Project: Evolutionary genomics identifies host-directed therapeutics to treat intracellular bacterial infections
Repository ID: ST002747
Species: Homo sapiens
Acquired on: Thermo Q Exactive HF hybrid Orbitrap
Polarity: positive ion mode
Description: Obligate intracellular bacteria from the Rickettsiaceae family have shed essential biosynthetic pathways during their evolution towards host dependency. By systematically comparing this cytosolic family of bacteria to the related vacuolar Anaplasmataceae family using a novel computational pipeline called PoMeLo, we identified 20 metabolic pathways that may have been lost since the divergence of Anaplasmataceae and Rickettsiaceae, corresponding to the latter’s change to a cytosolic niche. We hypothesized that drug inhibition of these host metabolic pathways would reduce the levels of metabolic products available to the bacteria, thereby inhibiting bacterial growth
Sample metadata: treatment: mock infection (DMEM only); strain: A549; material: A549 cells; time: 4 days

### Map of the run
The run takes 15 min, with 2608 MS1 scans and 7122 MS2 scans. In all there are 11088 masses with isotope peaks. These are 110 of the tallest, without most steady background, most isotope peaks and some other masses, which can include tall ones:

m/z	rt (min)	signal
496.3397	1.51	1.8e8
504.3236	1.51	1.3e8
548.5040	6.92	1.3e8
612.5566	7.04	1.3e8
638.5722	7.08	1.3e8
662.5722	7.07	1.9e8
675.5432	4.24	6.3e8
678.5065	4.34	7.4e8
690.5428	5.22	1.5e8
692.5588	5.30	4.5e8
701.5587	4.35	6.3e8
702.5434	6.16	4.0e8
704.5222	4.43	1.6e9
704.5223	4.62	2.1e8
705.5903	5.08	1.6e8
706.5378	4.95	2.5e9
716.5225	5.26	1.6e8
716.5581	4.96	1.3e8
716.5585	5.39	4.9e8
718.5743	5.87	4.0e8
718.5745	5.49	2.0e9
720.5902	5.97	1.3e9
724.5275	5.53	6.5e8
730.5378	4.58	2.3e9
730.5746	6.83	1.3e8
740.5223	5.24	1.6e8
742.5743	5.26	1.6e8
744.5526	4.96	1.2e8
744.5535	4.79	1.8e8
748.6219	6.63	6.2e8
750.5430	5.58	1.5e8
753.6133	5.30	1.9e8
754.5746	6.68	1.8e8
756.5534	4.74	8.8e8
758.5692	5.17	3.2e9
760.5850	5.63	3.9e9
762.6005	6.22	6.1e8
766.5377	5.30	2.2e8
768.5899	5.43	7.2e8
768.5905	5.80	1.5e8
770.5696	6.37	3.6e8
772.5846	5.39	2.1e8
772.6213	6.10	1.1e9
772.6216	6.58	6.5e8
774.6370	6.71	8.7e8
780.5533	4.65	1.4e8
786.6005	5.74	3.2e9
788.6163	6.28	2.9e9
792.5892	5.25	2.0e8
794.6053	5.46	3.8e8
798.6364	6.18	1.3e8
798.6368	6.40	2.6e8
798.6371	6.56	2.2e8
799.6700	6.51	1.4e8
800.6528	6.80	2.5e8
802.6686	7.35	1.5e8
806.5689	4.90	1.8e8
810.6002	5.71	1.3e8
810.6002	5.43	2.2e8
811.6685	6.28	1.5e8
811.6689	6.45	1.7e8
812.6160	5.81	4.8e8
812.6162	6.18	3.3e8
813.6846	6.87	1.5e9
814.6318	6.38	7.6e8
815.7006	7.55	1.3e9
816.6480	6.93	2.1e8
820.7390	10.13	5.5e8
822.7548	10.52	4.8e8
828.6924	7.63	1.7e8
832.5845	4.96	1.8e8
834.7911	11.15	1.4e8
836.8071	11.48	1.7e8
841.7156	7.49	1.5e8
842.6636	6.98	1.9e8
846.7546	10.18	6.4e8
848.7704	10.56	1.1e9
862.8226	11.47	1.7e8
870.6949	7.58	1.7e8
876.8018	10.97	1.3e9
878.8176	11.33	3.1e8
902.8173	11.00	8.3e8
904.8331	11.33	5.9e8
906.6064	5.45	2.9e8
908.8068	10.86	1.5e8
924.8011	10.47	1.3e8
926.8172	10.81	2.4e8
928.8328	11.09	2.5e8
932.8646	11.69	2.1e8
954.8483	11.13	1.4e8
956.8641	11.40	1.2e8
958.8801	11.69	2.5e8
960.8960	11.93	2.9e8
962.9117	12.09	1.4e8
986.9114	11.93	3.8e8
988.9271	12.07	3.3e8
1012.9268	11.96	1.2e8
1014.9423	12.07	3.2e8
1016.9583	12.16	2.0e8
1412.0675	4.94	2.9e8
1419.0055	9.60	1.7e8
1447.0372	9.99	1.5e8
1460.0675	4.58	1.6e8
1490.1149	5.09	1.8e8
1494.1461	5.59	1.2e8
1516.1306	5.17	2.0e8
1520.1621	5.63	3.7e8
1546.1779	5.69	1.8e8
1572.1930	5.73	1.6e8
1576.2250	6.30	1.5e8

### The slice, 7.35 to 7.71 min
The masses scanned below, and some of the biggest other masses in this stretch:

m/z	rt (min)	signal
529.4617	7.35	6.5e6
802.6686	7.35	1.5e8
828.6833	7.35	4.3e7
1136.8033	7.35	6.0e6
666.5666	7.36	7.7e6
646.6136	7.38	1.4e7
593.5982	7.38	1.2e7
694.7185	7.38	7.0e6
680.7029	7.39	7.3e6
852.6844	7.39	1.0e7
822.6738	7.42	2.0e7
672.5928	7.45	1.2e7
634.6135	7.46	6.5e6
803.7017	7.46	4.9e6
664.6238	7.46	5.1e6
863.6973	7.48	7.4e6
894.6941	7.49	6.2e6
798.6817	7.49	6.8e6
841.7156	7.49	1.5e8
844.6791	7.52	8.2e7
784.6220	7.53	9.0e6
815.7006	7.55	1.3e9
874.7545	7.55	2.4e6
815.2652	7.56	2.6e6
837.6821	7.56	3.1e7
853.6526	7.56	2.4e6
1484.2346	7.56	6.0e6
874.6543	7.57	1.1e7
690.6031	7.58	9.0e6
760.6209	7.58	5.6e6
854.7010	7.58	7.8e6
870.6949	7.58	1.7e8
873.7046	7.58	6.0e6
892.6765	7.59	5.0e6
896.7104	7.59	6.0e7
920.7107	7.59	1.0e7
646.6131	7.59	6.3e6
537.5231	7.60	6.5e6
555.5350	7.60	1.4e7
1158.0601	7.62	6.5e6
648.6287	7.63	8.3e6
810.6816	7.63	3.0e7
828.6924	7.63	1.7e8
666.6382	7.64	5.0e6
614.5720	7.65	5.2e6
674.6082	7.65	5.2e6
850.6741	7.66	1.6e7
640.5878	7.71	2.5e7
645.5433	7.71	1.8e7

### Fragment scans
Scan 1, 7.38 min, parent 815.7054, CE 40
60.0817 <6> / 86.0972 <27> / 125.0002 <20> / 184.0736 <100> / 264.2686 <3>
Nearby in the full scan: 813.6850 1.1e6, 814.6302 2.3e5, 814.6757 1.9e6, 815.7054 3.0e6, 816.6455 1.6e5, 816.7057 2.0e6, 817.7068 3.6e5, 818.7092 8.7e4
Small ions: 86.0972 C5H12N+, 60.0817 C3H10N+.

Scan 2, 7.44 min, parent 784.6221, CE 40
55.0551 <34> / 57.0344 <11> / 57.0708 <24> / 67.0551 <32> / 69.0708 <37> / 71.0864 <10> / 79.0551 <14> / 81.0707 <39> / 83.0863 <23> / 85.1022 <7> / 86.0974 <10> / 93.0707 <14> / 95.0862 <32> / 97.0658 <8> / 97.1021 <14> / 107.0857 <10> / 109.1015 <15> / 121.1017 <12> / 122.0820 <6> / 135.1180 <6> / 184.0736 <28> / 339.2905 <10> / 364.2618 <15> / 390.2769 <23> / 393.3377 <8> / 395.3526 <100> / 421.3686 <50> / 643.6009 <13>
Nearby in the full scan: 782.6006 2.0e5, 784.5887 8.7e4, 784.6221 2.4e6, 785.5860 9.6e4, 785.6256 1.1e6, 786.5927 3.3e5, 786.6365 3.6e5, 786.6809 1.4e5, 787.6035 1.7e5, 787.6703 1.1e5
Composition C45H87NO7P+; not identified further. Estimated probability 0.97.
Peaks: 55.0551 = C4H7+; 57.0344 = C3H5O+; 57.0708 = C4H9+; 67.0551 = C5H7+; 69.0708 = C5H9+; 71.0864 = C5H11+; 79.0551 = C6H7+; 81.0707 = C6H9+; 83.0863 = C6H11+; 85.1022 = C6H13+; 86.0974 = C5H12N+; 93.0707 = C7H9+; 95.0862 = C7H11+; 97.0658 = C6H9O+; 97.1021 = C7H13+; 107.0857 = C8H11+; 109.1015 = C8H13+; 121.1017 = C9H13+; 122.0820 = C4H12NO3+; 135.1180 = C10H15+; 184.0736 = C5H15NO4P+; 339.2905 = C21H39O3+; 364.2618 = C22H36O4+•; 393.3377 = C25H45O3+

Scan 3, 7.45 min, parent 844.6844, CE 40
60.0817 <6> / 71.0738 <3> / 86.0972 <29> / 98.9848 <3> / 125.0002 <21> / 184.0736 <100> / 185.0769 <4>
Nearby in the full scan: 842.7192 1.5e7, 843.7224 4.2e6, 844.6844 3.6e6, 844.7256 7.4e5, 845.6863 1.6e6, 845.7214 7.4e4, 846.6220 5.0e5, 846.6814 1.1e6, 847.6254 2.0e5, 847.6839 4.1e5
Small ions: 86.0972 C5H12N+, 60.0817 C3H10N+.

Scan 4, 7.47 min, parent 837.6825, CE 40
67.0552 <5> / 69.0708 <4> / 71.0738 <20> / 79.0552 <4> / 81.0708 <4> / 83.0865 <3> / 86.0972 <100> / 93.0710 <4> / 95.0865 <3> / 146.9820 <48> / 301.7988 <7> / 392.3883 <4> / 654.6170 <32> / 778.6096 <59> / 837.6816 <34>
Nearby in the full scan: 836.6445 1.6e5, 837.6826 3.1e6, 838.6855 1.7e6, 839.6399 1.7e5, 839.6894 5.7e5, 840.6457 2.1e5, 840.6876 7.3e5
C47H95N2NaO6P+; most likely C47H95N2O6P as [M+Na]+. No structure assigned. Estimated probability 0.84.
Peaks: 67.0552 = C5H7+; 69.0708 = C5H9+; 86.0972 = C5H12N+; 392.3883 = C24H51NNaO+; 837.6816 = C47H95N2NaO6P+ (precursor)

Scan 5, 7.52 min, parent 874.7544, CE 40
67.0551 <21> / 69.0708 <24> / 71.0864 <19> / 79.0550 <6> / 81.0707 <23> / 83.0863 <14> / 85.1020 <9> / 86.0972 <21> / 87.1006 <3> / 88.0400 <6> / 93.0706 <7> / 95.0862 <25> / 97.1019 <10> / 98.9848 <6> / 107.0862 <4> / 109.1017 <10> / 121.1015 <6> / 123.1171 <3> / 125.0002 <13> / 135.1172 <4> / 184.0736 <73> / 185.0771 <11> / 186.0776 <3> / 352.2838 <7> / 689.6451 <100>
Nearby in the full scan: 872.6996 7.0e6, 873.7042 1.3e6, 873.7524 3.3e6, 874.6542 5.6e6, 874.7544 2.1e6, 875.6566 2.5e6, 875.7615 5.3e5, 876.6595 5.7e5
Small ions: 121.1015 C9H13+, 109.1017 C8H13+, 97.1019 C7H13+, 95.0862 C7H11+, 93.0706 C7H9+, 88.0400 C3H6NO2+, 86.0972 C5H12N+, 85.1020 C6H13+, 83.0863 C6H11+, 81.0707 C6H9+, 79.0550 C6H7+, 71.0864 C5H11+, 69.0708 C5H9+, 67.0551 C5H7+. The spectrum may be mixed.

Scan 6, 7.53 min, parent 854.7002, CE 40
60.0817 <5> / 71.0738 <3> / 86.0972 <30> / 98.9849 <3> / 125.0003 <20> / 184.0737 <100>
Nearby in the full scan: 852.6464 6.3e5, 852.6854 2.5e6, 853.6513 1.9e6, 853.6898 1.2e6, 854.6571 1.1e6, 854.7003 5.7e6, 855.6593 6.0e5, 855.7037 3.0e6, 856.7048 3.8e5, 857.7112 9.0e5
[M+H]+ of PC O-42:3, C50H96NO7P (rule-based lipid annotation). Sum composition; the individual chains are not resolved.
Peaks: 60.0817 = C3H10N+; 86.0972 = C5H12N+; 125.0003 = C2H6O4P+; 184.0737 = C5H15NO4P+

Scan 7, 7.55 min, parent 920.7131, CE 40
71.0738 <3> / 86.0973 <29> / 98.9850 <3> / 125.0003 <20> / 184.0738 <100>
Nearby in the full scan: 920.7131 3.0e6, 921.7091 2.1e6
phosphatidylcholine; PC 46:5; C54H98NO8P; [M+H]+.
Peaks: 86.0973 = C5H12N+; 125.0003 = C2H6O4P+; 184.0738 = C5H15NO4P+

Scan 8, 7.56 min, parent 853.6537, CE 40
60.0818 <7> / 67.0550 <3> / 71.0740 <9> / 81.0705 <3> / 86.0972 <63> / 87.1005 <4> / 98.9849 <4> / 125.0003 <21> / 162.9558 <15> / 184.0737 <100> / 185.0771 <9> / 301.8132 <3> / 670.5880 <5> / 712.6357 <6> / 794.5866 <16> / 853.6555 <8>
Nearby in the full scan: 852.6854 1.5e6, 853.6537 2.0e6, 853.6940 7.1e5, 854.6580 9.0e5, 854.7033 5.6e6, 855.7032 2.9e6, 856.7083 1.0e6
Precursor loses C3H9N to 794.5866. Small ions: 86.0972 C5H12N+.

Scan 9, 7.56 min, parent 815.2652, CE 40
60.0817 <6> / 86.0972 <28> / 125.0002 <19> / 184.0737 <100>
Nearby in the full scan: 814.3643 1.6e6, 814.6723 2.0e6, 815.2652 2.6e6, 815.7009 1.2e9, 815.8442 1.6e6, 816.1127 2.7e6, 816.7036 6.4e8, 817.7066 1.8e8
Small ions: 86.0972 C5H12N+, 60.0817 C3H10N+. The spectrum may be mixed.

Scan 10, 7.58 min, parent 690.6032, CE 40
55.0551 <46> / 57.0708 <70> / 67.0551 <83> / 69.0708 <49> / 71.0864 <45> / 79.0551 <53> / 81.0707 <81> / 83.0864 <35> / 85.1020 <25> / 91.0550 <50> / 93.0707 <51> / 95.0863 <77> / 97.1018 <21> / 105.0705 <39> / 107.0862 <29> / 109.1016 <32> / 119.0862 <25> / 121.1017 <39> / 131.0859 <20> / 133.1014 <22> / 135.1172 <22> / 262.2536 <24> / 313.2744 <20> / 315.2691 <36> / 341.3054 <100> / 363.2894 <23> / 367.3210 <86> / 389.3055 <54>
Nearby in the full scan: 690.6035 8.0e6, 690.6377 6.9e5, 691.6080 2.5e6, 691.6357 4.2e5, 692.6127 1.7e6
Composition C43H80NO5+; not identified further. Estimated probability 1.00. Class: Glycerolipids.
Peaks: 55.0551 = C4H7+; 57.0708 = C4H9+; 67.0551 = C5H7+; 69.0708 = C5H9+; 71.0864 = C5H11+; 79.0551 = C6H7+; 81.0707 = C6H9+; 83.0864 = C6H11+; 85.1020 = C6H13+; 91.0550 = C7H7+; 93.0707 = C7H9+; 95.0863 = C7H11+; 97.1018 = C7H13+; 105.0705 = C8H9+; 107.0862 = C8H11+; 109.1016 = C8H13+; 119.0862 = C9H11+; 121.1017 = C9H13+; 131.0859 = C10H11+; 133.1014 = C10H13+; 135.1172 = C10H15+; 262.2536 = C18H32N+; 315.2691 = C22H35O+

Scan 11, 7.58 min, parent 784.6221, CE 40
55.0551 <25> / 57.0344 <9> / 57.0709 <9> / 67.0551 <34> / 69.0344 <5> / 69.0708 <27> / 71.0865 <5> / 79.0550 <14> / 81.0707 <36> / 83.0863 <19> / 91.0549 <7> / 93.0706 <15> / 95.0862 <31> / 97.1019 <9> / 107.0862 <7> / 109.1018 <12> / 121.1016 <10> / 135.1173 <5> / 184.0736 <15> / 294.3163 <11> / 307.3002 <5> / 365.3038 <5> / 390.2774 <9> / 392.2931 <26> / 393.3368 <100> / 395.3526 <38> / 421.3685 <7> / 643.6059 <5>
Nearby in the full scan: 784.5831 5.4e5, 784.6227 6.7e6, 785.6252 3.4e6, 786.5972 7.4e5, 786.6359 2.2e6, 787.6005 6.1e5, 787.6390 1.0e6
Composition C45H87NO7P+; not identified further. Estimated probability 0.97.
Peaks: 55.0551 = C4H7+; 57.0344 = C3H5O+; 57.0709 = C4H9+; 67.0551 = C5H7+; 69.0344 = C4H5O+; 69.0708 = C5H9+; 71.0865 = C5H11+; 79.0550 = C6H7+; 81.0707 = C6H9+; 83.0863 = C6H11+; 91.0549 = C7H7+; 93.0706 = C7H9+; 95.0862 = C7H11+; 97.1019 = C7H13+; 107.0862 = C8H11+; 109.1018 = C8H13+; 121.1016 = C9H13+; 135.1173 = C10H15+; 184.0736 = C5H15NO4P+; 294.3163 = C20H40N+; 392.2931 = C24H40O4+•; 643.6059 = C43H79O3+

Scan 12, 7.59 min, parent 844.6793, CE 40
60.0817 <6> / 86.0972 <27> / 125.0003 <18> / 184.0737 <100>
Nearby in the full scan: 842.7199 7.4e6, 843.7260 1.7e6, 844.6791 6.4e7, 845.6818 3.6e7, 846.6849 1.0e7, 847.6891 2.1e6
phosphatidylcholine; PC 40:1; C48H94NO8P; [M+H]+.
Peaks: 60.0817 = C3H10N+; 86.0972 = C5H12N+; 125.0003 = C2H6O4P+; 184.0737 = C5H15NO4P+

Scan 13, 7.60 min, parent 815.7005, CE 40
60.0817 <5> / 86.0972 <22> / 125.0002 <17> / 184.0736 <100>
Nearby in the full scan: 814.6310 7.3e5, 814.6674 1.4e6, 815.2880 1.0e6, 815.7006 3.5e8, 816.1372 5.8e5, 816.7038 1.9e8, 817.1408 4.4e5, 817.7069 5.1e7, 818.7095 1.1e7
Appears at about the same time as scan 4, and the two masses fit one molecule, C47H95N2O6P, as [M+Na]+ there and [M+H]+ here. SM 42:1;O2, C47H95N2O6P, [M+H]+; sphingomyelin by its class-specific fragments.
Peaks: 60.0817 = C3H10N+; 86.0972 = C5H12N+; 125.0002 = C2H6O4P+; 184.0736 = C5H15NO4P+

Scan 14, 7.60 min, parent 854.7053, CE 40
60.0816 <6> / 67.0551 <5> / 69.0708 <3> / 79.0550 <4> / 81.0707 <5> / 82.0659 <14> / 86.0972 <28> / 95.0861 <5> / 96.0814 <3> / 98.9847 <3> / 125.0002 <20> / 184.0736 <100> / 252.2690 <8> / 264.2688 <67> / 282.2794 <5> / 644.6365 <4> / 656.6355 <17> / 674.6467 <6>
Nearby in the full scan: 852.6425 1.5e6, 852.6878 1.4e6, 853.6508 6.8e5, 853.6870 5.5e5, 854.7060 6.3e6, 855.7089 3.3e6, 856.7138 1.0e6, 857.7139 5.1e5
Small ions: 86.0972 C5H12N+, 82.0659 C5H8N+, 60.0816 C3H10N+.

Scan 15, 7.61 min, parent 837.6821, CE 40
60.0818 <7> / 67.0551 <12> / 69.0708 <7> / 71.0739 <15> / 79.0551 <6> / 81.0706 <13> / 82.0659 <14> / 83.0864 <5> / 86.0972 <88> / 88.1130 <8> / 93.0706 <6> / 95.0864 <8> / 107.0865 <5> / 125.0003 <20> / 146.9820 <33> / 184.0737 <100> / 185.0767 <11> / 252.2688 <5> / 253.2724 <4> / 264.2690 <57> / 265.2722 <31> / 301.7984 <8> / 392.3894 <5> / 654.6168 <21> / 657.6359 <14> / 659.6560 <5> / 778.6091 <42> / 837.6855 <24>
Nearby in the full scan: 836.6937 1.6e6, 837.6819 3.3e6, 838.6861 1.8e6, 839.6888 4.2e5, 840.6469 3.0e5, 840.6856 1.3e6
Appears at about the same time as scan 13, and together they fit one molecule, C47H95N2O6P, as [M+H]+ there and [M+Na]+ here. The ion is then C47H95N2NaO6P+.
Peaks: 60.0818 = C3H10N+; 67.0551 = C5H7+; 69.0708 = C5H9+; 79.0551 = C6H7+; 81.0706 = C6H9+; 82.0659 = C5H8N+; 83.0864 = C6H11+; 86.0972 = C5H12N+; 88.1130 = C5H14N+; 93.0706 = C7H9+; 95.0864 = C7H11+; 107.0865 = C8H11+; 392.3894 = C24H51NNaO+; 837.6855 = C47H95N2NaO6P+ (precursor)

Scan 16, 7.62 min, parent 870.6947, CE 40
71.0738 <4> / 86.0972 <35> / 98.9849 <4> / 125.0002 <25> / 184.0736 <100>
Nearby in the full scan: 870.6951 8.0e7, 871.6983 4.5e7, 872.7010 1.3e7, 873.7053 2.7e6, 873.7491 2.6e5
Fragments are those of a phosphatidylcholine. Mass fits PC 42:2, C50H96NO8P, as [M+H]+. Only the total of carbons and double bonds is known.
Peaks: 86.0972 = C5H12N+; 125.0002 = C2H6O4P+; 184.0736 = C5H15NO4P+

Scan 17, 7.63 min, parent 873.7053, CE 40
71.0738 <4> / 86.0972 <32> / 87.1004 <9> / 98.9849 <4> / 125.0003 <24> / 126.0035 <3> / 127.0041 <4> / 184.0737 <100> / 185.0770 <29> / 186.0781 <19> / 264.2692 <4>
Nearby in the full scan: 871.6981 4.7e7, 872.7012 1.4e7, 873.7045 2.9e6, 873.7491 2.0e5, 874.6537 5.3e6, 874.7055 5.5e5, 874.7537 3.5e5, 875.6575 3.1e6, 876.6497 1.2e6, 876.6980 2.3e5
C49H98N2O8P+; most likely C49H94NO8P as [M+NH4]+. No structure assigned. Estimated probability 0.70.
Peaks: 86.0972 = C5H12N+; 98.9849 = H4O4P+; 125.0003 = C2H6O4P+; 184.0737 = C5H15NO4P+; 186.0781 = C8H12NO4+; 264.2692 = C18H34N+

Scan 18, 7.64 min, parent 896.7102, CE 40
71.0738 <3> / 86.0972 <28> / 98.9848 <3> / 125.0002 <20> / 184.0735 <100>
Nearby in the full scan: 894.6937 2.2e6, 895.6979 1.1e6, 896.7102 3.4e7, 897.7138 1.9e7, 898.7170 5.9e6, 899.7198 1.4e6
Lipid: PC 44:3 (C52H98NO8P, [M+H]+).
Peaks: 86.0972 = C5H12N+; 125.0002 = C2H6O4P+; 184.0735 = C5H15NO4P+

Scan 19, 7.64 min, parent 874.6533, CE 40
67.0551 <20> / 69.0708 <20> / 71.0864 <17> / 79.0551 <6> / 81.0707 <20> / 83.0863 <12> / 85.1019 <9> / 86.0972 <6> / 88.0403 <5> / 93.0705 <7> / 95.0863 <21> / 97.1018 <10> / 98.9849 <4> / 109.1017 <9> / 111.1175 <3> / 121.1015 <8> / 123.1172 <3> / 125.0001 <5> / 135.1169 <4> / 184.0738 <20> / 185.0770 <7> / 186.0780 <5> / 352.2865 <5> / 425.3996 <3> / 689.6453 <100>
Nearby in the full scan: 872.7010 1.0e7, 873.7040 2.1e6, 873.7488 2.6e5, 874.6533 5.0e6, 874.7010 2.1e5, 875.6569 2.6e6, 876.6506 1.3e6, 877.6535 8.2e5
Fragments are those of a phosphatidylserine. Mass fits PS 42:1, C48H92NO10P, as [M+H]+.
Peaks: 67.0551 = C5H7+; 69.0708 = C5H9+; 71.0864 = C5H11+; 79.0551 = C6H7+; 81.0707 = C6H9+; 83.0863 = C6H11+; 85.1019 = C6H13+; 88.0403 = C3H6NO2+; 93.0705 = C7H9+; 95.0863 = C7H11+; 97.1018 = C7H13+; 109.1017 = C8H13+; 121.1015 = C9H13+; 135.1169 = C10H15+; 352.2865 = C21H38NO3+

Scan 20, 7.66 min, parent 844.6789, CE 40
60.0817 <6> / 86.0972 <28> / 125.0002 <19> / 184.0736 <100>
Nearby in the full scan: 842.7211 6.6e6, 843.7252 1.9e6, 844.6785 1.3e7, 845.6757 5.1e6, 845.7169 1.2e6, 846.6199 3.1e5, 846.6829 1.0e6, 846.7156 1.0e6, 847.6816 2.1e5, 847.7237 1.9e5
phosphatidylcholine; PC 40:1; C48H94NO8P; [M+H]+.
Peaks: 60.0817 = C3H10N+; 86.0972 = C5H12N+; 125.0002 = C2H6O4P+; 184.0736 = C5H15NO4P+

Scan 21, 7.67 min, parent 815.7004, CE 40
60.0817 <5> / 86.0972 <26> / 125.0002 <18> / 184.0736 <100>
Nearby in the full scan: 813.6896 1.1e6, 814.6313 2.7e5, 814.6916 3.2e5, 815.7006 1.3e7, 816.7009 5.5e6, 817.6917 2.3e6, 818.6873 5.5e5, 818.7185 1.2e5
Comes out with scan 4, and the two masses fit one molecule, C47H95N2O6P, as [M+Na]+ there and [M+H]+ here. Level 3: SM 42:1;O2 | C47H95N2O6P | [M+H]+. Sum composition; the individual chains are not resolved.
Peaks: 60.0817 = C3H10N+; 86.0972 = C5H12N+; 125.0002 = C2H6O4P+; 184.0736 = C5H15NO4P+

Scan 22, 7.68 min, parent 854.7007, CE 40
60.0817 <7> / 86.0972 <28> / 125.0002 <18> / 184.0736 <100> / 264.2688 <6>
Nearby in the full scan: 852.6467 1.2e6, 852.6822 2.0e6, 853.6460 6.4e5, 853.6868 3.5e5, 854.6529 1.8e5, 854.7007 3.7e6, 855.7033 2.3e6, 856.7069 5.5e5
Level 3: PC O-42:3 | C50H96NO7P | [M+H]+.
Peaks: 60.0817 = C3H10N+; 86.0972 = C5H12N+; 125.0002 = C2H6O4P+; 184.0736 = C5H15NO4P+

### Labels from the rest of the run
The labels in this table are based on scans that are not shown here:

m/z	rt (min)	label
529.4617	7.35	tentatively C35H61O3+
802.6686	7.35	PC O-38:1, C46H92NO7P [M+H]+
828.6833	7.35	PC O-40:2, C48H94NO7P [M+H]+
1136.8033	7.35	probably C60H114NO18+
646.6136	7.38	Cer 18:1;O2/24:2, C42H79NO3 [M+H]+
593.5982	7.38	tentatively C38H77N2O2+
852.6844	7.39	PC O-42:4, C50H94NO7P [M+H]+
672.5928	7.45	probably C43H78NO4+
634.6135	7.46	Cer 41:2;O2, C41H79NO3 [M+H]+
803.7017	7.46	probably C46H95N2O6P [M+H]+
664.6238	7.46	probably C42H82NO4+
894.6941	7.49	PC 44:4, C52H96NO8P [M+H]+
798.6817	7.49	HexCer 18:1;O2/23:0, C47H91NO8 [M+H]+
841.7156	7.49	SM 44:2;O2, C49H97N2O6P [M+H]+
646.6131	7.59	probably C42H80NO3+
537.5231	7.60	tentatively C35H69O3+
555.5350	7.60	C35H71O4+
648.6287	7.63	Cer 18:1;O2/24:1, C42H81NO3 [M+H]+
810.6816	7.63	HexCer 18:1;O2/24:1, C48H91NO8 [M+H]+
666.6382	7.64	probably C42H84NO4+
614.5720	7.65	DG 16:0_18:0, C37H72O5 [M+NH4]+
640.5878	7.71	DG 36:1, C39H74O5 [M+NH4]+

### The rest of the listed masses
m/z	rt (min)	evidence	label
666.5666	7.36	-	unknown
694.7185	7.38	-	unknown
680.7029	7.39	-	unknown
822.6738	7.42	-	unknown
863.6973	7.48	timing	probably [M+Na]+ of the molecule that gives 841.7156 (SM 44:2;O2)
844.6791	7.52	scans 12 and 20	PC 40:1, C48H94NO8P [M+H]+
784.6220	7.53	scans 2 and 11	C45H87NO7P+
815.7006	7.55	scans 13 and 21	SM 42:1;O2, C47H95N2O6P [M+H]+
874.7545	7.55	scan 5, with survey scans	probably an isotope peak of 873.7529
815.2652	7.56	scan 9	unknown
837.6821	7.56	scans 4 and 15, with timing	probably [M+Na]+ of the molecule that gives 815.7006 (SM 42:1;O2)
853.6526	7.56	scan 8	unknown
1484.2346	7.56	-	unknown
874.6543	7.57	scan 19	PS 42:1, C48H92NO10P [M+H]+
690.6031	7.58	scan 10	C43H80NO5+
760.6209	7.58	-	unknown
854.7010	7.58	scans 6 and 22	PC O-42:3, C50H96NO7P [M+H]+
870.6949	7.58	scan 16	PC 42:2, C50H96NO8P [M+H]+
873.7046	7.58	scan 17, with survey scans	probably an isotope peak of 870.6949, and not the ion that its scan alone suggests
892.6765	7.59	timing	probably [M+Na]+ of the molecule that gives 870.6949 (PC 42:2)
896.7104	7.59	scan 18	PC 44:3, C52H98NO8P [M+H]+
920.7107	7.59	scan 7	PC 46:5, C54H98NO8P [M+H]+
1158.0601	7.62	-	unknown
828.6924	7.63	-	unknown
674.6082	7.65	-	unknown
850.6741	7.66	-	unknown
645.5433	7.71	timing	probably [M+Na]+ of the molecule that gives 640.5878 (DG 36:1)

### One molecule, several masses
- At 7.49 min, 2 masses probably come from one molecule, SM 44:2;O2 (C49H97N2O6P): 841.7156 [M+H]+ and 863.6973 [M+Na]+.
- At 7.55 min, 2 masses probably come from one molecule, SM 42:1;O2 (C47H95N2O6P): 815.7006 [M+H]+ and 837.6821 [M+Na]+.
- At 7.58 min, 2 masses probably come from one molecule, PC 42:2 (C50H96NO8P): 870.6949 [M+H]+ and 892.6765 [M+Na]+.
- At 7.71 min, 2 masses probably come from one molecule, DG 36:1 (C39H74O5): 640.5878 [M+NH4]+ and 645.5433 [M+Na]+.